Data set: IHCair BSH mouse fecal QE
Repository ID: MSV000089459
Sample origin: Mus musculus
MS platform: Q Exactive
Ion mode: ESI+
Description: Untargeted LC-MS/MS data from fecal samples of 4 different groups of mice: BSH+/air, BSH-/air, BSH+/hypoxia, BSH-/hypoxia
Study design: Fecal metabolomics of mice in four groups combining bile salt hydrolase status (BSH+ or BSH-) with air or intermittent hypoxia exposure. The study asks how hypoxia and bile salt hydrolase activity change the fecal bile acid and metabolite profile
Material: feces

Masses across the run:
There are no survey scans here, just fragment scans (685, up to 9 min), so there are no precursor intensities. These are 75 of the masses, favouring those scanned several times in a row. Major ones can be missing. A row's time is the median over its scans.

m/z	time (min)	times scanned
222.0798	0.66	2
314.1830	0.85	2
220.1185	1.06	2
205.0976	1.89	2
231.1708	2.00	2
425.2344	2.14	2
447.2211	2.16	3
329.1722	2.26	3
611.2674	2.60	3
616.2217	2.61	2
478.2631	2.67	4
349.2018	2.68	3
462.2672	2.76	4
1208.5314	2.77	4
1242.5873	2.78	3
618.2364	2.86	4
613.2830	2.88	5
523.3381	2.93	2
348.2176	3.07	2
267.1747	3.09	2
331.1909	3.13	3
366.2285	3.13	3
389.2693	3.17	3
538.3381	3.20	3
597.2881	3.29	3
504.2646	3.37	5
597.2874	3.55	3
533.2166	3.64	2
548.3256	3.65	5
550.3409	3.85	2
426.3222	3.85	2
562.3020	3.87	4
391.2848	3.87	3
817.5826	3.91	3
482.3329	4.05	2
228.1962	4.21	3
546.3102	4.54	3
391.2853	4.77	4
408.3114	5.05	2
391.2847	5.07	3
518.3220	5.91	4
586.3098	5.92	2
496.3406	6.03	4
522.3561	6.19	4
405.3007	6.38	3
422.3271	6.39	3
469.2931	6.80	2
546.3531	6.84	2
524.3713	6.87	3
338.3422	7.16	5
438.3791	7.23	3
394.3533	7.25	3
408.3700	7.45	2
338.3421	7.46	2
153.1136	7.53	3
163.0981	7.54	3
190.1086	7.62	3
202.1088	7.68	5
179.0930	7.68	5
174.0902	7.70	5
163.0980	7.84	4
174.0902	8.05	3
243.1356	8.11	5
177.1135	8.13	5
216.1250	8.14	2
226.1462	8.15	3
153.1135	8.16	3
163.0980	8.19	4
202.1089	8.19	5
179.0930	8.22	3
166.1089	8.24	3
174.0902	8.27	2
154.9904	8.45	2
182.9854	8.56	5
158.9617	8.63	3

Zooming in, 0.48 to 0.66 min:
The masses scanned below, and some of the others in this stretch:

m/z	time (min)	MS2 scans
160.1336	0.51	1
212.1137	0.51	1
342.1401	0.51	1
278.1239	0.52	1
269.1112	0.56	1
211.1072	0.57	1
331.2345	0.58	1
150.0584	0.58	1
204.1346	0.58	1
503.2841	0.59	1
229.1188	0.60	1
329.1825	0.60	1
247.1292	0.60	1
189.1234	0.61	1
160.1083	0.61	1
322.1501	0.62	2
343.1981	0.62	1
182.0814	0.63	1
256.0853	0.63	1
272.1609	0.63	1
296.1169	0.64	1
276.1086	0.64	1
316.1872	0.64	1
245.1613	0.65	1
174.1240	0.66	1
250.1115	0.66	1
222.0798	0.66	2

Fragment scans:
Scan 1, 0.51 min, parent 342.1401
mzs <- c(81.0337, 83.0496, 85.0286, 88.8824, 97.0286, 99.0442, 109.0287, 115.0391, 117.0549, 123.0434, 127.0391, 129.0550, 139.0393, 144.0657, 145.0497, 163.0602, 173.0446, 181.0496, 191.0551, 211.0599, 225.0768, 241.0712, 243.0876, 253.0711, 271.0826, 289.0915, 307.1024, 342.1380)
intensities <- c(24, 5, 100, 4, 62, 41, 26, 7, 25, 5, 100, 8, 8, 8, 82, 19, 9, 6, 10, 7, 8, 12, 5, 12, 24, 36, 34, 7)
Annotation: Ion C12H24NO10+, likely [M+NH4]+ of C12H20O10; structure open. Estimated probability 0.97.
Peak formulas, by exact mass:
342.1380: C12H24NO10+ (precursor)
307.1024: C12H19O9+ (H2O + NH3 lost)
289.0915: C12H17O8+ (2 H2O + NH3 lost)
271.0826: C12H15O7+
253.0711: C12H13O6+
243.0876: C11H15O6+
241.0712: C11H13O6+
225.0768: C11H13O5+
211.0599: C10H11O5+
191.0551: C7H11O6+
181.0496: C9H9O4+
173.0446: C7H9O5+
163.0602: C6H11O5+
145.0497: C6H9O4+
139.0393: C7H7O3+
129.0550: C6H9O3+
127.0391: C6H7O3+
123.0434: C7H7O2+
117.0549: C5H9O3+
115.0391: C5H7O3+
109.0287: C6H5O2+
99.0442: C5H7O2+
97.0286: C5H5O2+
85.0286: C4H5O2+
83.0496: C5H7O+
81.0337: C5H5O+

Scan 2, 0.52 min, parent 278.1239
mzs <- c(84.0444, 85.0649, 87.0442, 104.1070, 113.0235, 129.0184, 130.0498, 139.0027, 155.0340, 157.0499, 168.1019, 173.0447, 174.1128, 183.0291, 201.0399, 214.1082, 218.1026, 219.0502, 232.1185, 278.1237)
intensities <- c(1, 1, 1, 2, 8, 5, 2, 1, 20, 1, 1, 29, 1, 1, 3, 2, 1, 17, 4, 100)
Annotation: Tentatively C[N+](C)(C)CCOC(=O)CC(O)(CC(=O)O)C(=O)O (C11H20NO7, [M]+). Estimated probability 0.59.
Peak formulas, by exact mass:
278.1237: C11H20NO7+ (precursor)
232.1185: C10H18NO5+ (CH2O2 lost)
219.0502: C8H11O7+ (C3H9N lost)
218.1026: C9H16NO5+ (C2H4O2 lost)
214.1082: C10H16NO4+ (CH2O2 + H2O lost)
201.0399: C8H9O6+
173.0447: C7H9O5+
168.1019: C9H14NO2+
157.0499: C7H9O4+
130.0498: C5H8NO3+
129.0184: C5H5O4+
113.0235: C5H5O3+
104.1070: C5H14NO+
85.0649: C5H9O+
Candidates for C11H20NO7 [M]+, with the chance of each:
C[N+](C)(C)CCOC(=O)CC(O)(CC(=O)O)C(=O)O, p=59%
C[N+](C)(C)CCOC(=O)C(O)(CC(=O)O)CC(=O)O, p=12%
C[N+](C)(C)CCOC(=O)CC(C(=O)O)C(O)C(=O)O, p=6%
not listed, p=23%

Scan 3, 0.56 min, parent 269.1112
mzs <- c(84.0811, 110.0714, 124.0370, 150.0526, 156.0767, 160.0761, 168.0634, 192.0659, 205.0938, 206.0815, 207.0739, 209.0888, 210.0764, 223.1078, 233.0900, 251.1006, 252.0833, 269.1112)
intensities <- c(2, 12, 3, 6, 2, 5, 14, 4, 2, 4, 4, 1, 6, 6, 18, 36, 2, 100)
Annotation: Ion C10H18N2NaO5+, likely [M+Na]+ of C10H18N2O5; structure open. This ion alone may not settle the call. Estimated probability 0.93.
Peak formulas, by exact mass:
269.1112: C10H18N2NaO5+ (precursor)
251.1006: C10H16N2NaO4+ (H2O lost)
210.0764: C10H12NO4+
207.0739: C8H12N2NaO3+ (C2H6O2 lost)
192.0659: C10H10NO3+
168.0634: C6H11NNaO3+
150.0526: C6H9NNaO2+
124.0370: C4H7NNaO2+
84.0811: C5H10N+

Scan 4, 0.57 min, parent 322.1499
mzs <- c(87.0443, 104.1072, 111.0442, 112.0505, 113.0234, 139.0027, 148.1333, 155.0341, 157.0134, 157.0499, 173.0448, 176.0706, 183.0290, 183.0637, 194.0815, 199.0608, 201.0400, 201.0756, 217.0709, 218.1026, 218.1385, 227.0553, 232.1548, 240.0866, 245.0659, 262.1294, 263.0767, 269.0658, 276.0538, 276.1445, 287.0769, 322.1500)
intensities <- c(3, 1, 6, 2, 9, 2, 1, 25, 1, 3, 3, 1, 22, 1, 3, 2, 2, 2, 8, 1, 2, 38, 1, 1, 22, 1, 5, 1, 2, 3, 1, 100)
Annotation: Best ion formula, uncertain: C13H24NO8+. Estimated probability 0.75.
Peak formulas, by exact mass:
322.1500: C13H24NO8+ (precursor)
276.1445: C12H22NO6+ (CH2O2 lost)
263.0767: C10H15O8+ (C3H9N lost)
245.0659: C10H13O7+
227.0553: C10H11O6+
218.1385: C10H20NO4+
217.0709: C9H13O6+
201.0756: C9H13O5+
194.0815: C10H12NO3+
173.0448: C7H9O5+
157.0499: C7H9O4+
155.0341: C7H7O4+
113.0234: C5H5O3+
111.0442: C6H7O2+
87.0443: C4H7O2+

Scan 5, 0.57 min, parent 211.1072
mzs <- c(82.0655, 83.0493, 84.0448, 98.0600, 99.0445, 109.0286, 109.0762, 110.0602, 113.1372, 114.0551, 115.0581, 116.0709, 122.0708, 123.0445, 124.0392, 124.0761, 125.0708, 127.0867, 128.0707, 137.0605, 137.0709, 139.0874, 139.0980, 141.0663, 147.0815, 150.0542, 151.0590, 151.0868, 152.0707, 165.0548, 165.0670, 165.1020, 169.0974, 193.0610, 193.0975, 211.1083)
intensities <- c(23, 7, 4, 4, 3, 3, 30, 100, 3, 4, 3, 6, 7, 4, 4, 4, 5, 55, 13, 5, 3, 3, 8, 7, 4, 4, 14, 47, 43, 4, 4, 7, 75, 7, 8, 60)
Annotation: The ion is C10H15N2O3+. Estimated probability 0.99.
Peak formulas, by exact mass:
211.1083: C10H15N2O3+ (precursor)
193.0975: C10H13N2O2+ (H2O lost)
169.0974: C8H13N2O2+ (C2H2O lost)
165.1020: C9H13N2O+ (CH2O2 lost)
165.0548: C9H9O3+ (CH6N2 lost)
152.0707: C8H10NO2+ (C2H5NO lost)
151.0868: C8H11N2O+ (C2H4O2 lost)
141.0663: C6H9N2O2+ (C4H6O lost)
137.0605: C8H9O2+ (C2H6N2O lost)
128.0707: C6H10NO2+ (C4H5NO lost)
127.0867: C6H11N2O+ (C4H4O2 lost)
125.0708: C6H9N2O+ (C4H6O2 lost)
124.0392: C6H6NO2+ (C4H9NO lost)
123.0445: C7H7O2+ (C3H8N2O lost)
116.0709: C5H10NO2+ (C5H5NO lost)
114.0551: C5H8NO2+ (C5H7NO lost)
110.0602: C6H8NO+
109.0762: C6H9N2+
98.0600: C5H8NO+
84.0448: C4H6NO+
83.0493: C5H7O+
82.0655: C5H8N+

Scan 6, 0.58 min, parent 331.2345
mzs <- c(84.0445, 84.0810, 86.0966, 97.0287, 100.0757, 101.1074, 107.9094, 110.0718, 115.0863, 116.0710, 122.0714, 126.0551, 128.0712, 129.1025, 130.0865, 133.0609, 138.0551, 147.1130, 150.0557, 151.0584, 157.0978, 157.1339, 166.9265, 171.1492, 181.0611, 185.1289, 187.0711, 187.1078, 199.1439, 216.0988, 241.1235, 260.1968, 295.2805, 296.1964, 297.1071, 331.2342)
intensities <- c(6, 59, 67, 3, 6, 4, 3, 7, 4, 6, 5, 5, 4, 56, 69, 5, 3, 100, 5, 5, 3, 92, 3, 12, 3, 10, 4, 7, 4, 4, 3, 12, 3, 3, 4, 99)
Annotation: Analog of isoleucylisoleucyllysine (CCC(C)C(N)C(=O)NC(C(=O)NC(CCCCN)C(=O)O)C(C)CC); mass difference -42.0470, -C3H6. (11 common, 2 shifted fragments) That gives C15H30N4O4 ([M+H]+). The link is tentative.
Peak formulas, by exact mass:
331.2342: C15H31N4O4+ (precursor)
260.1968: C12H26N3O3+ (C3H5NO lost)
185.1289: C9H17N2O2+
157.1339: C8H17N2O+
147.1130: C6H15N2O2+
130.0865: C6H12NO2+
129.1025: C6H13N2O+
128.0712: C6H10NO2+
116.0710: C5H10NO2+
110.0718: C5H8N3+
101.1074: C5H13N2+
97.0287: C5H5O2+
86.0966: C5H12N+
84.0810: C5H10N+
84.0445: C4H6NO+

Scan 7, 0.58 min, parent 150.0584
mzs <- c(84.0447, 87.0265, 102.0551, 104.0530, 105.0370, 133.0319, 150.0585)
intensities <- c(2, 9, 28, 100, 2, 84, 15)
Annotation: The ion is C5H12NO2S+. Estimated probability 1.00. Class: Carboxylic acids and derivatives.
Peak formulas, by exact mass:
150.0585: C5H12NO2S+ (precursor)
133.0319: C5H9O2S+ (NH3 lost)
104.0530: C4H10NS+ (CH2O2 lost)
102.0551: C4H8NO2+ (CH4S lost)
87.0265: C4H7S+ (CH5NO2 lost)

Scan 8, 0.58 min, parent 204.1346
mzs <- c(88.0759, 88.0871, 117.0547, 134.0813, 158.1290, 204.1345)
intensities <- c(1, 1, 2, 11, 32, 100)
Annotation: Ion C8H18N3O3+, likely [M+H]+ of C8H17N3O3; structure open. Estimated probability 0.95.
Peak formulas, by exact mass:
204.1345: C8H18N3O3+ (precursor)
158.1290: C7H16N3O+ (CH2O2 lost)
134.0813: C5H12NO3+ (C3H6N2 lost)
117.0547: C5H9O3+ (C3H9N3 lost)
Candidates for C8H17N3O3 [M+H]+, with the chance of each:
CN=C(NC)NCCCC(O)C(=O)O (in silico), p=22%
not listed, p=78%

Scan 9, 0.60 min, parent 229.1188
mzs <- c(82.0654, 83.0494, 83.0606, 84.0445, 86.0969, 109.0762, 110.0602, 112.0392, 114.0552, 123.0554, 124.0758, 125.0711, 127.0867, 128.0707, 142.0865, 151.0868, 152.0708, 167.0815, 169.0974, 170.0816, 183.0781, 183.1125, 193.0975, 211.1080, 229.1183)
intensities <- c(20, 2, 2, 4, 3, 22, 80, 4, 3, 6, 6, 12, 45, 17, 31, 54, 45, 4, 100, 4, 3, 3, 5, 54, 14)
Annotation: The ion is C10H17N2O4+. Estimated probability 1.00.
Peak formulas, by exact mass:
229.1183: C10H17N2O4+ (precursor)
211.1080: C10H15N2O3+ (H2O lost)
193.0975: C10H13N2O2+ (2 H2O lost)
170.0816: C8H12NO3+ (C2H5NO lost)
169.0974: C8H13N2O2+ (C2H4O2 lost)
152.0708: C8H10NO2+ (C2H7NO2 lost)
151.0868: C8H11N2O+ (C2H6O3 lost)
142.0865: C7H12NO2+ (C3H5NO2 lost)
128.0707: C6H10NO2+
127.0867: C6H11N2O+
125.0711: C6H9N2O+
124.0758: C7H10NO+
123.0554: C6H7N2O+
110.0602: C6H8NO+
109.0762: C6H9N2+
82.0654: C5H8N+
Candidates for C10H18N2O5 [M+H-H2O]+, with the chance of each:
CC(=O)NC1C(O)OC(C)C(O)C1NC(C)=O, p=5%
2,4-diacetamido-2,4,6-trideoxy-altrose, CC(=O)NC1C(C)OC(O)C(NC(C)=O)C1O, p=5%
not listed, p=90%

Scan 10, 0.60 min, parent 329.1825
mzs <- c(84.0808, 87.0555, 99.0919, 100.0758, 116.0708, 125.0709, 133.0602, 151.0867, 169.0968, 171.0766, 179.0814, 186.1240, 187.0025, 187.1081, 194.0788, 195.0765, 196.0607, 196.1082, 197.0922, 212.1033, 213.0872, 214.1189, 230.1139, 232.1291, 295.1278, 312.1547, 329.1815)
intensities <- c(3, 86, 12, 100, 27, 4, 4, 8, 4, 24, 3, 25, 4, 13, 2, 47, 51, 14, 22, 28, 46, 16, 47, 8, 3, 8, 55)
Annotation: Ion C14H25N4O5+, likely [M+H]+ of C14H24N4O5; structure open. Estimated probability 1.00.
Peak formulas, by exact mass:
329.1815: C14H25N4O5+ (precursor)
312.1547: C14H22N3O5+ (NH3 lost)
232.1291: C9H18N3O4+ (C5H7NO lost)
230.1139: C9H16N3O4+ (C5H9NO lost)
214.1189: C9H16N3O3+
213.0872: C9H13N2O4+
212.1033: C9H14N3O3+
197.0922: C9H13N2O3+
196.1082: C9H14N3O2+
196.0607: C9H10NO4+
195.0765: C9H11N2O3+
187.1081: C8H15N2O3+
186.1240: C8H16N3O2+
171.0766: C7H11N2O3+
151.0867: C8H11N2O+
133.0602: C4H9N2O3+
125.0709: C6H9N2O+
116.0708: C5H10NO2+
100.0758: C5H10NO+
99.0919: C5H11N2+
87.0555: C3H7N2O+
Candidates for C14H24N4O5 [M+H]+, with the chance of each:
Val-Asn-Pro, CC(C)C(N)C(=O)NC(CC(N)=O)C(=O)N1CCCC1C(=O)O, p=15%
NCCCCC(=O)NC(CC(N)=O)C(=O)N1CCCC1C(=O)O (in silico), p=8%
not listed, p=77%

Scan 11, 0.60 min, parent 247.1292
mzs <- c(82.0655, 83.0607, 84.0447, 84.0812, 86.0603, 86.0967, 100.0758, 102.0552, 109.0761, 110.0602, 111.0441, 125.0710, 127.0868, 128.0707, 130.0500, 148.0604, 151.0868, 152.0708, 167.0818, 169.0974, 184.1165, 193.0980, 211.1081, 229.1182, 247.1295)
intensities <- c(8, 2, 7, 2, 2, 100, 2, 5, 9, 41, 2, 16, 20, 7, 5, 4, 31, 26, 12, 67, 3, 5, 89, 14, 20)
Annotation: Elutes with scan 3, and together they fit one molecule, C10H18N2O5, as [M+Na]+ there and [M+H]+ here. So this ion is probably C10H19N2O5+.
Peak formulas, by exact mass:
247.1295: C10H19N2O5+ (precursor)
229.1182: C10H17N2O4+ (H2O lost)
211.1081: C10H15N2O3+ (2 H2O lost)
193.0980: C10H13N2O2+ (3 H2O lost)
169.0974: C8H13N2O2+ (C2H6O3 lost)
167.0818: C8H11N2O2+
152.0708: C8H10NO2+
151.0868: C8H11N2O+
130.0500: C5H8NO3+
128.0707: C6H10NO2+
127.0868: C6H11N2O+
125.0710: C6H9N2O+
110.0602: C6H8NO+
109.0761: C6H9N2+
102.0552: C4H8NO2+
86.0967: C5H12N+
84.0447: C4H6NO+
82.0655: C5H8N+
Candidates for C10H18N2O5 [M+H]+, with the chance of each:
2,4-diacetamido-2,4,6-trideoxy-altrose, CC(=O)NC1C(C)OC(O)C(NC(C)=O)C1O, p=44%
CC(=O)NC1C(O)OC(C)C(O)C1NC(C)=O, p=10%
CC(=O)NC(C(O)O)C1OC(C)C1NC(C)=O, p=4%
CC(=O)N(C(C)=O)C1C(O)OC(C)C(N)C1O, p=3%
not listed, p=39%

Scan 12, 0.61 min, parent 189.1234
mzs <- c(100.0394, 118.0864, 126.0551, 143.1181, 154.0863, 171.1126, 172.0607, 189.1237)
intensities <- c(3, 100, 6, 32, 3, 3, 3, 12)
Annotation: Ion C8H17N2O3+, likely [M+H]+ of C8H16N2O3; structure open. Estimated probability 0.97. Class: Carboxylic acids and derivatives.
Peak formulas, by exact mass:
189.1237: C8H17N2O3+ (precursor)
143.1181: C7H15N2O+ (CH2O2 lost)
126.0551: C6H8NO2+
118.0864: C5H12NO2+ (C3H5NO lost)
Candidates for C8H16N2O3 [M+H]+, with the chance of each:
Ala-Val, CC(N)C(=O)NC(C(=O)O)C(C)C, p=17%
not listed, p=83%

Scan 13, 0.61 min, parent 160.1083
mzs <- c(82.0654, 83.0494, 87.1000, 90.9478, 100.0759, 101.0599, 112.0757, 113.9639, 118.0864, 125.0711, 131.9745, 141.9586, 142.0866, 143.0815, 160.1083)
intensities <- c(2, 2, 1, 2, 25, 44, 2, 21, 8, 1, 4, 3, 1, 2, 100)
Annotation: Ion C6H14N3O2+, likely [M+H]+ of C6H13N3O2; structure open. Estimated probability 0.96. Class: Carboxylic acids and derivatives.
Peak formulas, by exact mass:
160.1083: C6H14N3O2+ (precursor)
143.0815: C6H11N2O2+ (NH3 lost)
118.0864: C5H12NO2+ (CH2N2 lost)
101.0599: C5H9O2+ (CH5N3 lost)
100.0759: C5H10NO+ (CH4N2O lost)
83.0494: C5H7O+ (CH7N3O lost)
82.0654: C5H8N+ (CH6N2O2 lost)
Candidates for C6H13N3O2 [M+H]+, with the chance of each:
Guanidinobutyric acid methyl ester, COC(=O)CCCNC(=N)N, p=36%
delta-guanidinovaleric acid, N=C(N)NCCCCC(=O)O, p=7%
not listed, p=57%

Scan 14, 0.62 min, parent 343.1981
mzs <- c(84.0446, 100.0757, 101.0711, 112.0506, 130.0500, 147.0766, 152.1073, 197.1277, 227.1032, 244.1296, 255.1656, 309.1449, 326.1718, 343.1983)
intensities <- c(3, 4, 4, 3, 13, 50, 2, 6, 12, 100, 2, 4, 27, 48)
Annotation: [M+H]+ of C15H26N4O5; a weak lead is Val-Pro-Gln, CC(C)C(N)C(=O)N1CCCC1C(=O)NC(CCC(N)=O)C(=O)O or something close to it. Estimated probability 0.56.
Peak formulas, by exact mass:
343.1983: C15H27N4O5+ (precursor)
326.1718: C15H24N3O5+ (NH3 lost)
244.1296: C10H18N3O4+ (C5H9NO lost)
227.1032: C10H15N2O4+
147.0766: C5H11N2O3+
130.0500: C5H8NO3+

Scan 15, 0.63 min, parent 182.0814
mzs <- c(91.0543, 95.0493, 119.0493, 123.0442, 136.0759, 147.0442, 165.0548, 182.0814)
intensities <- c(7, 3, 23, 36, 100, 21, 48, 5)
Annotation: Tyrosine, C9H11NO3, [M+H]+, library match (level 2). SMILES NC(Cc1ccc(O)cc1)C(=O)O. (Carboxylic acids and derivatives).
Peak formulas, by exact mass:
182.0814: C9H12NO3+ (precursor)
165.0548: C9H9O3+ (NH3 lost)
147.0442: C9H7O2+ (H2O + NH3 lost)
136.0759: C8H10NO+ (CH2O2 lost)
123.0442: C7H7O2+ (C2H5NO lost)
119.0493: C8H7O+ (CH5NO2 lost)
95.0493: C6H7O+ (C3H5NO2 lost)
91.0543: C7H7+ (C2H5NO3 lost)

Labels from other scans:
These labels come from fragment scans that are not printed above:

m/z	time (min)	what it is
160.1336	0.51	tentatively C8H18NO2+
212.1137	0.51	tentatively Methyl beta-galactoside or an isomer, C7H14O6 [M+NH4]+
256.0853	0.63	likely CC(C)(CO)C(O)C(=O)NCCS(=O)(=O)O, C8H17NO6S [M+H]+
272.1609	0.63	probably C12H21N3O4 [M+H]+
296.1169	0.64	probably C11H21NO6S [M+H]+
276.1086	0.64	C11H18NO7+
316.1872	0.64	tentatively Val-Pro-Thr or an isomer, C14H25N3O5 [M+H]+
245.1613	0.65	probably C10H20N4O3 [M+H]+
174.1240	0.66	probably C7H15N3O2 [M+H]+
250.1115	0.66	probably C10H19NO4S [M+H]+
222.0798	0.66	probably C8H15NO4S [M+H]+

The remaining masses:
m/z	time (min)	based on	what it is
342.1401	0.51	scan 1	probably C12H20O10 [M+NH4]+
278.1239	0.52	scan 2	tentatively C[N+](C)(C)CCOC(=O)CC(O)(CC(=O)O)C(=O)O, C11H20NO7 [M]+
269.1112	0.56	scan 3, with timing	probably [M+Na]+ of the molecule that gives 247.1292 (C10H18N2O5)
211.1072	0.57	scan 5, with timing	probably [M+H-2H2O]+ of the molecule that gives 247.1292 (C10H18N2O5)
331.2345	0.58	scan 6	probably C15H30N4O4 [M+H]+
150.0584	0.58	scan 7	C5H12NO2S+
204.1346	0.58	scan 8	probably C8H17N3O3 [M+H]+
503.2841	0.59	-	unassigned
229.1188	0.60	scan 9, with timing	probably [M+H-H2O]+ of the molecule that gives 247.1292 (C10H18N2O5)
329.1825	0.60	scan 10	probably C14H24N4O5 [M+H]+
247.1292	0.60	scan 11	probably C10H18N2O5 [M+H]+
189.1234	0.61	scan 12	probably C8H16N2O3 [M+H]+
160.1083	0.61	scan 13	probably C6H13N3O2 [M+H]+
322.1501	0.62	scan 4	tentatively C13H24NO8+
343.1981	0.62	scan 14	tentatively Val-Pro-Gln or an isomer, C15H26N4O5 [M+H]+
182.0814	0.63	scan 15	putatively Tyrosine, C9H11NO3 [M+H]+

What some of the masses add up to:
- At 0.60 min, 4 masses probably come from one molecule, C10H18N2O5: 247.1292 [M+H]+, 269.1112 [M+Na]+, 229.1188 [M+H-H2O]+ and 211.1072 [M+H-2H2O]+.